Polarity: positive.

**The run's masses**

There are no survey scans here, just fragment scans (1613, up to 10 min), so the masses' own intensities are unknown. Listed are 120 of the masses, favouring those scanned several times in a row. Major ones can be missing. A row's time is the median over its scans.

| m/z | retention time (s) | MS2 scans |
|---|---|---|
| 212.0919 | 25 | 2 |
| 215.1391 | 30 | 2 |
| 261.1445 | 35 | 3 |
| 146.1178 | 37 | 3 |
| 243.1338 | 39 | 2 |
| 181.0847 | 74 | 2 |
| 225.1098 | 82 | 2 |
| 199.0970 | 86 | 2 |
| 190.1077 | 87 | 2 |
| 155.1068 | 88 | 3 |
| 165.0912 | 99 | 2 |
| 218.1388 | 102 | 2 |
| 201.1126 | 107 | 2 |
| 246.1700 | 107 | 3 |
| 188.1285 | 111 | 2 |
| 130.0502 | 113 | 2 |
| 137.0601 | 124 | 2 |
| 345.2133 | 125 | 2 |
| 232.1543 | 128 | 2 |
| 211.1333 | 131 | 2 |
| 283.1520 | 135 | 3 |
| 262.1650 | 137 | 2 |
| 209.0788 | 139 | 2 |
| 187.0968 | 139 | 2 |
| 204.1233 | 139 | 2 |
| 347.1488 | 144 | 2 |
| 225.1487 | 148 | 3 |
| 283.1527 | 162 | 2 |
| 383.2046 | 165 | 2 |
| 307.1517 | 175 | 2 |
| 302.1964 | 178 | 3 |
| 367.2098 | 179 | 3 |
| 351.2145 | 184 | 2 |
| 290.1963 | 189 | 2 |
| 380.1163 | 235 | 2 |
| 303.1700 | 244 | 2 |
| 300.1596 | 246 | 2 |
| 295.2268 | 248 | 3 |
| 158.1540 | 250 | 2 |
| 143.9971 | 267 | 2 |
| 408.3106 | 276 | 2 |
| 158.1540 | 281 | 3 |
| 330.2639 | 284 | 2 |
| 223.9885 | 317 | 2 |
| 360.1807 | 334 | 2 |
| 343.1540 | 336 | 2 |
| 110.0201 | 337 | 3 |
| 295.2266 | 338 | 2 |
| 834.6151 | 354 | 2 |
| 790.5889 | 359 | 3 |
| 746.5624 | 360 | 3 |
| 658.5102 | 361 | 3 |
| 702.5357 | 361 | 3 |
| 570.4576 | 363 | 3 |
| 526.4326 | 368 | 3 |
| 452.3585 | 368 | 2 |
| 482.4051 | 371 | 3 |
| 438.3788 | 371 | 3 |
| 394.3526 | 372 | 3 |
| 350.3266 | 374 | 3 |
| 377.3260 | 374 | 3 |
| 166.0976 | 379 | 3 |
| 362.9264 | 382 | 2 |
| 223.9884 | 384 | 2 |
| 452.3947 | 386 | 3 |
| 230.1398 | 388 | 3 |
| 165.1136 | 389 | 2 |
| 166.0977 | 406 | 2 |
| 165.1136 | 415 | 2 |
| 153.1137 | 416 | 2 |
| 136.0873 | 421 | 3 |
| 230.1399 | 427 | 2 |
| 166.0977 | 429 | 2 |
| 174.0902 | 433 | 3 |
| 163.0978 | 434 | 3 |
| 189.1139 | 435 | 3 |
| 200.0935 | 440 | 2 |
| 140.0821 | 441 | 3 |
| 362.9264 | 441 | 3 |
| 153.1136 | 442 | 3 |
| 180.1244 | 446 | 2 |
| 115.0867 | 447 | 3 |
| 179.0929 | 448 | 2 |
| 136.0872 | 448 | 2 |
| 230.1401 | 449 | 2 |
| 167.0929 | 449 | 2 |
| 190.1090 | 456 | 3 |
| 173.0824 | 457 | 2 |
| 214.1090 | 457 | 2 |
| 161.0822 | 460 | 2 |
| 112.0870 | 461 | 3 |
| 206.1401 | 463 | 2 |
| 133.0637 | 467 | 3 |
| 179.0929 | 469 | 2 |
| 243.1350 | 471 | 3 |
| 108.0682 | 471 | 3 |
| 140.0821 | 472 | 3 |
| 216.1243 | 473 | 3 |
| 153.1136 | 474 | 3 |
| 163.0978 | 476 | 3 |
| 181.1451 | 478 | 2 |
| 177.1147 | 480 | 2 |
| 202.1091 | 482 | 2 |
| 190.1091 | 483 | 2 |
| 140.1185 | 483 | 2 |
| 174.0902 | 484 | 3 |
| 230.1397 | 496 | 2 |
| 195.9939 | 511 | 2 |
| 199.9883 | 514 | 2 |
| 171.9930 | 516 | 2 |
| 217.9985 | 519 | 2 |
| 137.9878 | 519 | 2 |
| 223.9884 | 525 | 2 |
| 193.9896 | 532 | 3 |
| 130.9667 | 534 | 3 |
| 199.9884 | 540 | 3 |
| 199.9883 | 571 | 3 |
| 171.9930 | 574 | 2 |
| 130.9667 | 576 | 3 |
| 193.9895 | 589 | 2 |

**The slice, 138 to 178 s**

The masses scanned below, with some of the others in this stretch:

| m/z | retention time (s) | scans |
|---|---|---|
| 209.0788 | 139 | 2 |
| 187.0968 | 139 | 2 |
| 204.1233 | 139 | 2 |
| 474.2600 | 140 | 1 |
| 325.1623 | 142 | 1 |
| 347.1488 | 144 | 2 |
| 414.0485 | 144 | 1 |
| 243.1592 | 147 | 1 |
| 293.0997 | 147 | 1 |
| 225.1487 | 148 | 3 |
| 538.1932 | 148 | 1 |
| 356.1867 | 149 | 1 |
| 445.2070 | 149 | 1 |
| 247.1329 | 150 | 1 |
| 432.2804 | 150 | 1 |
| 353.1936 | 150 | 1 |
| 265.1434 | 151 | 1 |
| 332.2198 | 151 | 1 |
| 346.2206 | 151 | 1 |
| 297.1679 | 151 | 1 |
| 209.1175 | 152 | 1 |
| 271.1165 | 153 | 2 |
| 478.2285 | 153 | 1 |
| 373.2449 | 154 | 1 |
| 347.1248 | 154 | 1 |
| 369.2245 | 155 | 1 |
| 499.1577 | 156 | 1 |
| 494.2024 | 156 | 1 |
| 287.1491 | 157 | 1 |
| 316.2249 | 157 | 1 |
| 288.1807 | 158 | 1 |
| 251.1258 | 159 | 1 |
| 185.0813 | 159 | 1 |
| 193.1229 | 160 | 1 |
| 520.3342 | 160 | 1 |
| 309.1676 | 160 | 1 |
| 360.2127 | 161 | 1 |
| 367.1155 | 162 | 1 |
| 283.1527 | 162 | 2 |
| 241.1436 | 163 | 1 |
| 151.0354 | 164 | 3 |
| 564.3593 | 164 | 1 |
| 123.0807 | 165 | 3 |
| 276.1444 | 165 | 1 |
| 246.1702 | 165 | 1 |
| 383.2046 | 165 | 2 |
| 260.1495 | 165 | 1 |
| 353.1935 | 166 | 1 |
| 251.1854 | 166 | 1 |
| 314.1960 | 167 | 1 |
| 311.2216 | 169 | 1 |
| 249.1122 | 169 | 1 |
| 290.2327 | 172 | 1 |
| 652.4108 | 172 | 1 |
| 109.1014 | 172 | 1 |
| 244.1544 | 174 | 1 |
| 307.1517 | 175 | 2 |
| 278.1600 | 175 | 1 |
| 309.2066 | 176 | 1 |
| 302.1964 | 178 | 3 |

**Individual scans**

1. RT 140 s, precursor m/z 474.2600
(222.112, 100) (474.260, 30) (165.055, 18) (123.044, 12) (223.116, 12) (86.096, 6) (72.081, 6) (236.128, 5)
[M+H]+ of C25H35N3O6, probably Di-dihydrocaffeoyl spermidine, O=C(CCc1ccc(O)c(O)c1)NCCCCNCCCNC(=O)CCc1ccc(O)c(O)c1. Class: Phenols.
Possible structures for C25H35N3O6 [M+H]+ (probability): 0.81 Di-dihydrocaffeoyl spermidine, O=C(CCc1ccc(O)c(O)c1)NCCCCNCCCNC(=O)CCc1ccc(O)c(O)c1 | 0.06 NCCCCN(CCCNC(=O)CCc1ccc(O)c(O)c1)C(=O)CCc1ccc(O)c(O)c1 | 0.03 NCCCNCCCCN(C(=O)CCc1ccc(O)c(O)c1)C(=O)CCc1ccc(O)c(O)c1 | 0.03 NCCCN(CCCCNC(=O)CCc1ccc(O)c(O)c1)C(=O)CCc1ccc(O)c(O)c1 | 0.07 not listed
Peak assignments: m/z 72.081 C4H10N+ | m/z 86.096 C5H12N+ | m/z 123.044 C7H7O2+ from *Cc1ccc(O)c(O)c1 | m/z 165.055 C9H9O3+ from *C(=O)CCc1ccc(O)c(O)c1 | m/z 222.112 C12H16NO3+ from *CCCNC(=O)CCc1ccc(O)c(O)c1 | m/z 236.128 C13H18NO3+ from *CCCCNC(=O)CCc1ccc(O)c(O)c1 | m/z 474.260 C25H36N3O6+ precursor

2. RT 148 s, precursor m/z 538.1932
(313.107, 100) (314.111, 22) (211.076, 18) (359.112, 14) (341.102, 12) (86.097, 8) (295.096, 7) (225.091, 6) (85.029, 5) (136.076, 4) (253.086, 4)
Fragments with one fitting formula: 86.097 C5H12N+. No formula scored well. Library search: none.

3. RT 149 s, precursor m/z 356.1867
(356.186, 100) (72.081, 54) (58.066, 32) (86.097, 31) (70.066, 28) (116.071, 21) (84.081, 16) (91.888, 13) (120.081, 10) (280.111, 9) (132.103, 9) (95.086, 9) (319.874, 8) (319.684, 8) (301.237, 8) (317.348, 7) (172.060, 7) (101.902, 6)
Ion formula C21H26NO4+; adduct and structure open. This scan alone may not settle the call.
Peak assignments: m/z 58.066 C3H8N+ | m/z 70.066 C4H8N+ | m/z 72.081 C4H10N+ | m/z 84.081 C5H10N+ | m/z 86.097 C5H12N+ | m/z 95.086 C7H11+ | m/z 116.071 C5H10NO2+ | m/z 120.081 C8H10N+ | m/z 132.103 C6H14NO2+ | m/z 172.060 C7H10NO4+ | m/z 280.111 C18H16O3+• | m/z 356.186 C21H26NO4+ precursor

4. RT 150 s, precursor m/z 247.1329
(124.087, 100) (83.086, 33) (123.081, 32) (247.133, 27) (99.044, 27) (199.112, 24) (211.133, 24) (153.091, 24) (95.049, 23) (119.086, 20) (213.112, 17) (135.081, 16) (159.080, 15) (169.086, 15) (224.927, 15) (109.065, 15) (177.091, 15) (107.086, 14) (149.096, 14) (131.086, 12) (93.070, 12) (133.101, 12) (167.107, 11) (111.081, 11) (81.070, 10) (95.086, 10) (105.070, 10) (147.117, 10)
Ion formula C15H19O3+; adduct and structure open.
Peak assignments: m/z 81.070 C6H9+ | m/z 83.086 C6H11+ | m/z 93.070 C7H9+ | m/z 95.049 C6H7O+ | m/z 95.086 C7H11+ | m/z 99.044 C5H7O2+ | m/z 105.070 C8H9+ | m/z 107.086 C8H11+ | m/z 109.065 C7H9O+ | m/z 111.081 C7H11O+ | m/z 119.086 C9H11+ | m/z 123.081 C8H11O+ | m/z 131.086 C10H11+ | m/z 133.101 C10H13+ | m/z 135.081 C9H11O+ | m/z 147.117 C11H15+ | m/z 149.096 C10H13O+ (loss of C5H6O2) | m/z 153.091 C9H13O2+ (loss of C6H6O) | m/z 159.080 C11H11O+ (loss of C4H8O2) | m/z 167.107 C10H15O2+ (loss of C5H4O) | m/z 169.086 C9H13O3+ (loss of C6H6) | m/z 177.091 C11H13O2+ (loss of C4H6O) | m/z 199.112 C14H15O+ (loss of CH4O2) | m/z 247.133 C15H19O3+ precursor

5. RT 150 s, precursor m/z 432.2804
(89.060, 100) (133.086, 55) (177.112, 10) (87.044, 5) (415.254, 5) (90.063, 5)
[M+NH4]+ of C18H38O10, probably Nonaethylene glycol, OCCOCCOCCOCCOCCOCCOCCOCCOCCO. Class: Organooxygen compounds.
Possible structures for C18H38O10 [M+NH4]+ (probability): 0.87 Nonaethylene glycol, OCCOCCOCCOCCOCCOCCOCCOCCOCCO | 0.13 not listed
Peak assignments: m/z 87.044 C4H7O2+ | m/z 89.060 C4H9O2+ from *CCOCCO | m/z 133.086 C6H13O3+ from *CCOCCOCCO | m/z 177.112 C8H17O4+ from *CCOCCOCCOCCO | m/z 415.254 C18H39O10+ (loss of NH3)

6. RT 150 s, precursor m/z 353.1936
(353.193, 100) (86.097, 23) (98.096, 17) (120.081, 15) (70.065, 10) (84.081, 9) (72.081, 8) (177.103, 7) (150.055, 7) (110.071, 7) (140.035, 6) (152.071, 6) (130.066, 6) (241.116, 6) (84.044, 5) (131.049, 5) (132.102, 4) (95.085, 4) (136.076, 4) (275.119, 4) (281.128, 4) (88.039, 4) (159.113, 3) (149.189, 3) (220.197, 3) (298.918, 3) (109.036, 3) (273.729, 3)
Fragments with one fitting formula: 159.113 C7H15N2O2+, 152.071 C8H10NO2+, 150.055 C8H8NO2+, 140.035 C6H6NO3+, 136.076 C8H10NO+, 132.102 C6H14NO2+, 130.066 C9H8N+, 120.081 C8H10N+, 110.071 C5H8N3+, 98.096 C6H12N+, 95.085 C7H11+, 88.039 C3H6NO2+, 86.097 C5H12N+, 84.081 C5H10N+, 84.044 C4H6NO+, 72.081 C4H10N+, 70.065 C4H8N+. Formula candidates: C15H25N6O4+ 0.13. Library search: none.

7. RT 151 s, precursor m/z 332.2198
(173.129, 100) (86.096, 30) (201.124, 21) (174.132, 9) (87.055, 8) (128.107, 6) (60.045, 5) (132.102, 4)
Fragments with one fitting formula: 173.129 C8H17N2O2+, 128.107 C7H14NO+, 87.055 C3H7N2O+, 86.096 C5H12N+, 60.045 C2H6NO+. No formula scored well. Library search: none.

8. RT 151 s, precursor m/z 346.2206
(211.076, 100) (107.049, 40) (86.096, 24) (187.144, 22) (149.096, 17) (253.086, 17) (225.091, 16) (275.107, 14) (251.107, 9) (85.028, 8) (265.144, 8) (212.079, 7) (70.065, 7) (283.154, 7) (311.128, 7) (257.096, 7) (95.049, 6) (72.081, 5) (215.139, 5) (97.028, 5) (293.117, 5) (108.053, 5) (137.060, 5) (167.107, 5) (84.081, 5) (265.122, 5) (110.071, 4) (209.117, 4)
Probably not a sample metabolite as such: calcium adduct ion, CaC17H38O2S+.

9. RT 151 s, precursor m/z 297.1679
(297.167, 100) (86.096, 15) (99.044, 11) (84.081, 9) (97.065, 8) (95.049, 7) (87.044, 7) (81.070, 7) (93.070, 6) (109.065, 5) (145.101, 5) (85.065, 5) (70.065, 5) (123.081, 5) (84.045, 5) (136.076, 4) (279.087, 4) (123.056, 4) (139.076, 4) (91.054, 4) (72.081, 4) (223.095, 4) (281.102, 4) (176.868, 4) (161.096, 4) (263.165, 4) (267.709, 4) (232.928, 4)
Fragments with one fitting formula: 145.101 C11H13+, 136.076 C8H10NO+, 123.056 C6H7N2O+, 109.065 C7H9O+, 99.044 C5H7O2+, 97.065 C6H9O+, 95.049 C6H7O+, 93.070 C7H9+, 91.054 C7H7+, 87.044 C4H7O2+, 86.096 C5H12N+, 85.065 C5H9O+, 84.081 C5H10N+, 84.045 C4H6NO+, 81.070 C6H9+, 72.081 C4H10N+, 70.065 C4H8N+. No formula scored well. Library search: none.

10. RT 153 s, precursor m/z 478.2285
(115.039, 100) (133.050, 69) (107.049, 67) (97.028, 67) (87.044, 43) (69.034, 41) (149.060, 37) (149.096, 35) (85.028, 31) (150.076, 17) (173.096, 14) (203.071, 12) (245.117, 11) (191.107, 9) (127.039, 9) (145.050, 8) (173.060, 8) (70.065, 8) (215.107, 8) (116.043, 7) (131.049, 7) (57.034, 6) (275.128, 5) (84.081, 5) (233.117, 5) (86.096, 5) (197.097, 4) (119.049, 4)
Ion formula C21H36NO11+; adduct and structure open. Class: Fatty Acyls.
Peak assignments: m/z 57.034 C3H5O+ | m/z 69.034 C4H5O+ | m/z 85.028 C4H5O2+ | m/z 87.044 C4H7O2+ | m/z 97.028 C5H5O2+ | m/z 107.049 C7H7O+ | m/z 115.039 C5H7O3+ | m/z 119.049 C8H7O+ | m/z 127.039 C6H7O3+ | m/z 131.049 C9H7O+ | m/z 133.050 C5H9O4+ | m/z 145.050 C6H9O4+ | m/z 149.060 C9H9O2+ | m/z 149.096 C10H13O+ | m/z 150.076 C5H12NO4+ | m/z 173.060 C11H9O2+ | m/z 173.096 C12H13O+ | m/z 191.107 C12H15O2+ | m/z 197.097 C14H13O+ | m/z 203.071 C12H11O3+ | m/z 215.107 C14H15O2+ | m/z 233.117 C14H17O3+ | m/z 245.117 C15H17O3+

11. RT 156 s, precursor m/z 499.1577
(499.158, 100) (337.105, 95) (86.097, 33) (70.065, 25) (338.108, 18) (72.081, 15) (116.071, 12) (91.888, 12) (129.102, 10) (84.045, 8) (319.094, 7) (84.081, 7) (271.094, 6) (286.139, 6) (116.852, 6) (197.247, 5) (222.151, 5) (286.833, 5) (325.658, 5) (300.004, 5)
Losses from the precursor: C6H10O5 to 337.105. Fragments with one fitting formula: 129.102 C6H13N2O+, 116.071 C5H10NO2+, 86.097 C5H12N+, 84.081 C5H10N+, 84.045 C4H6NO+, 72.081 C4H10N+, 70.065 C4H8N+. No formula scored well. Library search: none.

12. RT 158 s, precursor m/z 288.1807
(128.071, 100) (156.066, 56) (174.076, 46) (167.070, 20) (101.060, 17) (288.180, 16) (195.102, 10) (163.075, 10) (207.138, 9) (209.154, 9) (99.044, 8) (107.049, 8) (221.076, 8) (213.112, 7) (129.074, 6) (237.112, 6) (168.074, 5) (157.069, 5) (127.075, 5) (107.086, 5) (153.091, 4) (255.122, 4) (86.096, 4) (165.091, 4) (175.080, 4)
C14H26NO5+; most likely C14H25NO5 as [M+H]+. No structure assigned. Class: Carboxylic acids and derivatives.
Peak assignments: m/z 86.096 C5H12N+ | m/z 99.044 C5H7O2+ | m/z 101.060 C5H9O2+ | m/z 107.049 C7H7O+ | m/z 107.086 C8H11+ | m/z 127.075 C7H11O2+ | m/z 128.071 C6H10NO2+ | m/z 153.091 C9H13O2+ | m/z 156.066 C7H10NO3+ | m/z 174.076 C7H12NO4+ | m/z 195.102 C11H15O3+ | m/z 207.138 C13H19O2+ | m/z 209.154 C13H21O2+ (loss of CH5NO3) | m/z 213.112 C11H17O4+ (loss of C3H9NO) | m/z 288.180 C14H26NO5+ precursor

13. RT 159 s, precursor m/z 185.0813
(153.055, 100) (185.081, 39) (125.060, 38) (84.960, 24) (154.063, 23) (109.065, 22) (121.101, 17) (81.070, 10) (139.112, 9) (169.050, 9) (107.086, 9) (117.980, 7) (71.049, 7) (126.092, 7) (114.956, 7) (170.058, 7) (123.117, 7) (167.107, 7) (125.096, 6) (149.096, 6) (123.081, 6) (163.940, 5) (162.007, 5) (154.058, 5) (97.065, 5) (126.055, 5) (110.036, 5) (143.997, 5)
C9H13O4+; most likely C9H12O4 as [M+H]+. No structure assigned.
Possible structures for C9H12O4 [M+H]+ (probability): 0.26 3,4,5-Trimethoxyphenol, COc1cc(O)cc(OC)c1OC | 0.14 2,4,5-trimethoxyphenol, COc1cc(OC)c(OC)cc1O | 0.03 2,4,6-Trimethoxyphenol, COc1cc(OC)c(O)c(OC)c1 | 0.57 not listed
Peak assignments: m/z 71.049 C4H7O+ | m/z 81.070 C6H9+ | m/z 97.065 C6H9O+ (loss of C3H4O3) | m/z 107.086 C8H11+ (loss of CH2O4) | m/z 109.065 C7H9O+ (loss of C2H4O3) | m/z 123.081 C8H11O+ (loss of CH2O3) | m/z 125.060 C7H9O2+ (loss of C2H4O2) | m/z 153.055 C8H9O3+ (loss of CH4O) | m/z 154.063 C8H10O3+• | m/z 169.050 C8H9O4+ (loss of CH4) | m/z 185.081 C9H13O4+ precursor

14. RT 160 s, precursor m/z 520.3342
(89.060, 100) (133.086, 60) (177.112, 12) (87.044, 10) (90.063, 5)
[M+NH4]+ of undecaethylene glycol (C22H46O12); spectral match. OCCOCCOCCOCCOCCOCCOCCOCCOCCOCCOCCO. Belongs to Organooxygen compounds.
Peak assignments: m/z 87.044 C4H7O2+ | m/z 89.060 C4H9O2+ from *CCOCCO | m/z 133.086 C6H13O3+ from *CCOCCOCCO | m/z 177.112 C8H17O4+ from *CCOCCOCCOCCO

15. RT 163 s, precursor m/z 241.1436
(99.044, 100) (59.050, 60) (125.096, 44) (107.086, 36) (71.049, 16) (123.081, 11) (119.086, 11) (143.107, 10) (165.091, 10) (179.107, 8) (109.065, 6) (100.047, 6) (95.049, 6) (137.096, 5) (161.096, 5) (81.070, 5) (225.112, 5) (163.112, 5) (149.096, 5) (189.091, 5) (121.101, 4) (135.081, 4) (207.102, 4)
C13H21O4+; most likely C13H20O4 as [M+H]+. No structure assigned.
Possible structures for C13H20O4 [M+H]+ (probability): 0.13 6,6-dimethylundecane-2,5,7,10-tetrone, CC(=O)CCC(=O)C(C)(C)C(=O)CCC(C)=O (in silico) | 0.08 tridecane-2,5,9,12-tetrone, CC(=O)CCC(=O)CCCC(=O)CCC(C)=O | 0.03 CC12CCC3(OO1)C(C)(C)CCC(=O)C3(C)O2 | 0.76 not listed
Peak assignments: m/z 59.050 C3H7O+ | m/z 71.049 C4H7O+ | m/z 81.070 C6H9+ | m/z 95.049 C6H7O+ | m/z 99.044 C5H7O2+ | m/z 107.086 C8H11+ | m/z 109.065 C7H9O+ | m/z 119.086 C9H11+ | m/z 121.101 C9H13+ | m/z 123.081 C8H11O+ | m/z 125.096 C8H13O+ | m/z 135.081 C9H11O+ | m/z 137.096 C9H13O+ | m/z 143.107 C8H15O2+ (loss of C5H6O2) | m/z 149.096 C10H13O+ (loss of C3H8O3) | m/z 161.096 C11H13O+ | m/z 163.112 C11H15O+ (loss of C2H6O3) | m/z 165.091 C10H13O2+ (loss of C3H8O2) | m/z 179.107 C11H15O2+ (loss of C2H6O2) | m/z 189.091 C12H13O2+ | m/z 207.102 C12H15O3+ | m/z 225.112 C12H17O4+ (loss of CH4)

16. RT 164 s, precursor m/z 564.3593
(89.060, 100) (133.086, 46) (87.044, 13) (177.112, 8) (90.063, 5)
[M+NH4]+ of C24H50O13. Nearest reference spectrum dodecaethylene glycol, OCCOCCOCCOCCOCCOCCOCCOCCOCCOCCOCCOCCO; the fit is partial, so an isomer is as likely. Compound class: Organic oxygen compounds > Organooxygen compounds.
Peak assignments: m/z 87.044 C4H7O2+ | m/z 89.060 C4H9O2+ | m/z 133.086 C6H13O3+ | m/z 177.112 C8H17O4+

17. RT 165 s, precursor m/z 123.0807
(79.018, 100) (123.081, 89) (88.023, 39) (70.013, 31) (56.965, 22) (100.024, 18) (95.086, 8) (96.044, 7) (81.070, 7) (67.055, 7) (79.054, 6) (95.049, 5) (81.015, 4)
C8H11O+; most likely C8H10O as [M+H]+. No structure assigned.

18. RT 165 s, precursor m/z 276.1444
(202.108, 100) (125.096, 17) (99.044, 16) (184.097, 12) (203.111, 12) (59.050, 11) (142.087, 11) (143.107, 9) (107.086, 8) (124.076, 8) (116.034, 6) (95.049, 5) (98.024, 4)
C12H22NO6+; most likely C12H21NO6 as [M+H]+. No structure assigned.
Peak assignments: m/z 59.050 C3H7O+ | m/z 95.049 C6H7O+ | m/z 98.024 C4H4NO2+ | m/z 99.044 C5H7O2+ | m/z 107.086 C8H11+ | m/z 116.034 C4H6NO3+ | m/z 124.076 C7H10NO+ | m/z 125.096 C8H13O+ | m/z 142.087 C7H12NO2+ | m/z 143.107 C8H15O2+ | m/z 184.097 C9H14NO3+ (loss of C3H8O3) | m/z 202.108 C9H16NO4+ (loss of C3H6O2)

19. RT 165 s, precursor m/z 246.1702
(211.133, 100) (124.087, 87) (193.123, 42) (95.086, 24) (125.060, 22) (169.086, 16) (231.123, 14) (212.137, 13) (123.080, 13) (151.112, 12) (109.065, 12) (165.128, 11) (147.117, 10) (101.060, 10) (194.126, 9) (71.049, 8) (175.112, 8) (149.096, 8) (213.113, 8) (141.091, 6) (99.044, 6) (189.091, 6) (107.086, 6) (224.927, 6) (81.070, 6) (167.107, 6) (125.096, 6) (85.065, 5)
C12H24NO4+; most likely C12H20O4 as [M+NH4]+. No structure assigned.
Peak assignments: m/z 71.049 C4H7O+ | m/z 81.070 C6H9+ | m/z 85.065 C5H9O+ | m/z 95.086 C7H11+ | m/z 99.044 C5H7O2+ | m/z 101.060 C5H9O2+ | m/z 107.086 C8H11+ | m/z 109.065 C7H9O+ | m/z 123.080 C8H11O+ | m/z 125.060 C7H9O2+ | m/z 125.096 C8H13O+ | m/z 141.091 C8H13O2+ | m/z 147.117 C11H15+ | m/z 149.096 C10H13O+ | m/z 151.112 C10H15O+ | m/z 165.128 C11H17O+ | m/z 167.107 C10H15O2+ | m/z 169.086 C9H13O3+ | m/z 175.112 C12H15O+ | m/z 193.123 C12H17O2+ (loss of 2 H2O + NH3) | m/z 211.133 C12H19O3+ (loss of H2O + NH3)

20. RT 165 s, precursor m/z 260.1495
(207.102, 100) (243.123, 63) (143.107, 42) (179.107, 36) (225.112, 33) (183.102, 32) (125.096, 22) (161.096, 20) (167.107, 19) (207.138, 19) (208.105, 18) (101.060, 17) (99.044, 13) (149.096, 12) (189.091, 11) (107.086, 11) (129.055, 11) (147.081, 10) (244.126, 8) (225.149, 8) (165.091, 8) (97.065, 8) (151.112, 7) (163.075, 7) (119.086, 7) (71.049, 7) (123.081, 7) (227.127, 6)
Ion formula C12H22NO5+; adduct and structure open.
Peak assignments: m/z 71.049 C4H7O+ | m/z 97.065 C6H9O+ | m/z 99.044 C5H7O2+ | m/z 101.060 C5H9O2+ | m/z 107.086 C8H11+ | m/z 119.086 C9H11+ | m/z 123.081 C8H11O+ | m/z 125.096 C8H13O+ | m/z 129.055 C6H9O3+ | m/z 143.107 C8H15O2+ | m/z 147.081 C10H11O+ | m/z 149.096 C10H13O+ | m/z 151.112 C10H15O+ | m/z 161.096 C11H13O+ | m/z 163.075 C10H11O2+ | m/z 165.091 C10H13O2+ | m/z 167.107 C10H15O2+ (loss of C2H7NO3) | m/z 179.107 C11H15O2+ | m/z 183.102 C10H15O3+ (loss of C2H7NO2) | m/z 189.091 C12H13O2+ | m/z 207.102 C12H15O3+ (loss of 2 H2O + NH3) | m/z 225.112 C12H17O4+ (loss of H2O + NH3) | m/z 243.123 C12H19O5+ (loss of NH3)

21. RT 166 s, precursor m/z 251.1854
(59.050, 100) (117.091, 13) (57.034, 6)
C12H27O5+; most likely C12H26O5 as [M+H]+. No structure assigned. Class: Organooxygen compounds.
Possible structures for C12H26O5 [M+H]+ (probability): 0.48 Tetrapropylene glycol, CC(O)COC(C)COC(C)COC(C)CO | 0.05 CC(O)COCC(C)OC(C)COCC(C)O | 0.04 1-[2-[2-(2-hydroxypropoxy)propoxy]propoxy]propan-2-ol, CC(O)COCC(C)OCC(C)OCC(C)O | 0.04 CC(O)COC(C)COCC(C)OCC(C)O | 0.39 not listed
Peak assignments: m/z 57.034 C3H5O+ | m/z 59.050 C3H7O+ | m/z 117.091 C6H13O2+

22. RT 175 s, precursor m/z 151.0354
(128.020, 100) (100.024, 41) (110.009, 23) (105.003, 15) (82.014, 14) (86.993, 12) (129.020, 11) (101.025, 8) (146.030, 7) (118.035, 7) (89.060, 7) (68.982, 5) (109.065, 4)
Probably not a sample metabolite as such: magnesium adduct ion, MgC5H7N2O2+.

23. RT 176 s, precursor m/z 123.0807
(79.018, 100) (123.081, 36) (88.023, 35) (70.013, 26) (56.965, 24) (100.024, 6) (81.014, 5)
C8H11O+; most likely C8H10O as [M+H]+. No structure assigned.
Peak assignments: m/z 79.018 C5H3O+ (loss of C3H8) | m/z 123.081 C8H11O+ precursor

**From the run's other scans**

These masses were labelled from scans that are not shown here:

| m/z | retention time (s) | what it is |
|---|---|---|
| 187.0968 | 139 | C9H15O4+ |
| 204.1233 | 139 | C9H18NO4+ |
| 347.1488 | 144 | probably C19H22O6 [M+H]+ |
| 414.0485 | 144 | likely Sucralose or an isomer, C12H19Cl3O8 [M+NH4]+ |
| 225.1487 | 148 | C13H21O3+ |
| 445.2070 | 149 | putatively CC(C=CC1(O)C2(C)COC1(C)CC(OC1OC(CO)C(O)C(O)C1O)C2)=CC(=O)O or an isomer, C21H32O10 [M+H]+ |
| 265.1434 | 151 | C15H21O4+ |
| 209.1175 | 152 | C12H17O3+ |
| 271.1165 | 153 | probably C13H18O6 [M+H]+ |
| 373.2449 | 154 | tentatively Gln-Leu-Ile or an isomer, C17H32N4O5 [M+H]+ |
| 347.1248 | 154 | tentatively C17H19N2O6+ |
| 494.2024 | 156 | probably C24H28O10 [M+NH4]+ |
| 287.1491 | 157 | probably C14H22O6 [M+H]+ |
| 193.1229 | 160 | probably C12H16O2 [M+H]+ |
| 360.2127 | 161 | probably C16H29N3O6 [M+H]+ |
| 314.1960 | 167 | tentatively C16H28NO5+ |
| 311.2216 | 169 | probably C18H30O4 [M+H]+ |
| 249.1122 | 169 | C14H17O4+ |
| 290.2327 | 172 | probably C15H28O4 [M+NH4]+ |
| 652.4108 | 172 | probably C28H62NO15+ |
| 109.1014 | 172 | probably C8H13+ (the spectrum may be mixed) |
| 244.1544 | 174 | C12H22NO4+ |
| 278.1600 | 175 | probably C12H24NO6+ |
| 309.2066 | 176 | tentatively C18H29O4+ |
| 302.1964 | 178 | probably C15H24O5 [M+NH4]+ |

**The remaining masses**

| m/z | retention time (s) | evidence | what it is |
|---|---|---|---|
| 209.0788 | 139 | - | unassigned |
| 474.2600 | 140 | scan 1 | likely Di-dihydrocaffeoyl spermidine, C25H35N3O6 [M+H]+ |
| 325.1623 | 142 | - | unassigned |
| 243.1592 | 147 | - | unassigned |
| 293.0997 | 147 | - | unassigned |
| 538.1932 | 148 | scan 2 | unassigned |
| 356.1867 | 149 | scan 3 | probably C21H26NO4+ |
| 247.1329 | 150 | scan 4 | C15H19O3+ |
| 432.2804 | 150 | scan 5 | likely Nonaethylene glycol, C18H38O10 [M+NH4]+, usually a lab contaminant |
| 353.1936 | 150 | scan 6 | unassigned |
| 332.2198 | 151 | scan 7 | unassigned |
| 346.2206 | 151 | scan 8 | probably a calcium adduct ion |
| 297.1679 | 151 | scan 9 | unassigned |
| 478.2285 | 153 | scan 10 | C21H36NO11+ |
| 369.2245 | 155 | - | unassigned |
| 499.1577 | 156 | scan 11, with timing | probably [M+Na]+ of the molecule that gives 494.2024 (C24H28O10) |
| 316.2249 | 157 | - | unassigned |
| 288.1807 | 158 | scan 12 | probably C14H25NO5 [M+H]+ |
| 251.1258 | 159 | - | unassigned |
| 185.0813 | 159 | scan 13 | probably C9H12O4 [M+H]+ |
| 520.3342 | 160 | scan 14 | putatively undecaethylene glycol, C22H46O12 [M+NH4]+, usually a lab contaminant |
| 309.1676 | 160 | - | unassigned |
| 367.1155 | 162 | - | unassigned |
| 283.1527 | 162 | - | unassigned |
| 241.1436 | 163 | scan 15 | probably C13H20O4 [M+H]+ |
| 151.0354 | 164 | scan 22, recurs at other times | probably a magnesium adduct ion (perhaps background, or a peak's tail) |
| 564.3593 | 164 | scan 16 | tentatively dodecaethylene glycol or an isomer, C24H50O13 [M+NH4]+, usually a lab contaminant |
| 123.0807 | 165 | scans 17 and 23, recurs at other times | probably C8H10O [M+H]+ (perhaps background, or a peak's tail) |
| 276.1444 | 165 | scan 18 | probably C12H21NO6 [M+H]+ |
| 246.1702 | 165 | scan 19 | probably C12H20O4 [M+NH4]+ |
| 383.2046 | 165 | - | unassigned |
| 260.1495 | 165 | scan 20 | C12H22NO5+ |
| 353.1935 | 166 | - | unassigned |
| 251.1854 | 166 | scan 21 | probably C12H26O5 [M+H]+ |
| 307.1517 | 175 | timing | probably [M+Na]+ of the molecule that gives 302.1964 (C15H24O5) |

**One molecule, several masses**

- At 156 s, 2 masses probably come from one molecule, C24H28O10: 494.2024 [M+NH4]+ and 499.1577 [M+Na]+.
- At 178 s, 2 masses probably come from one molecule, C15H24O5: 302.1964 [M+NH4]+ and 307.1517 [M+Na]+.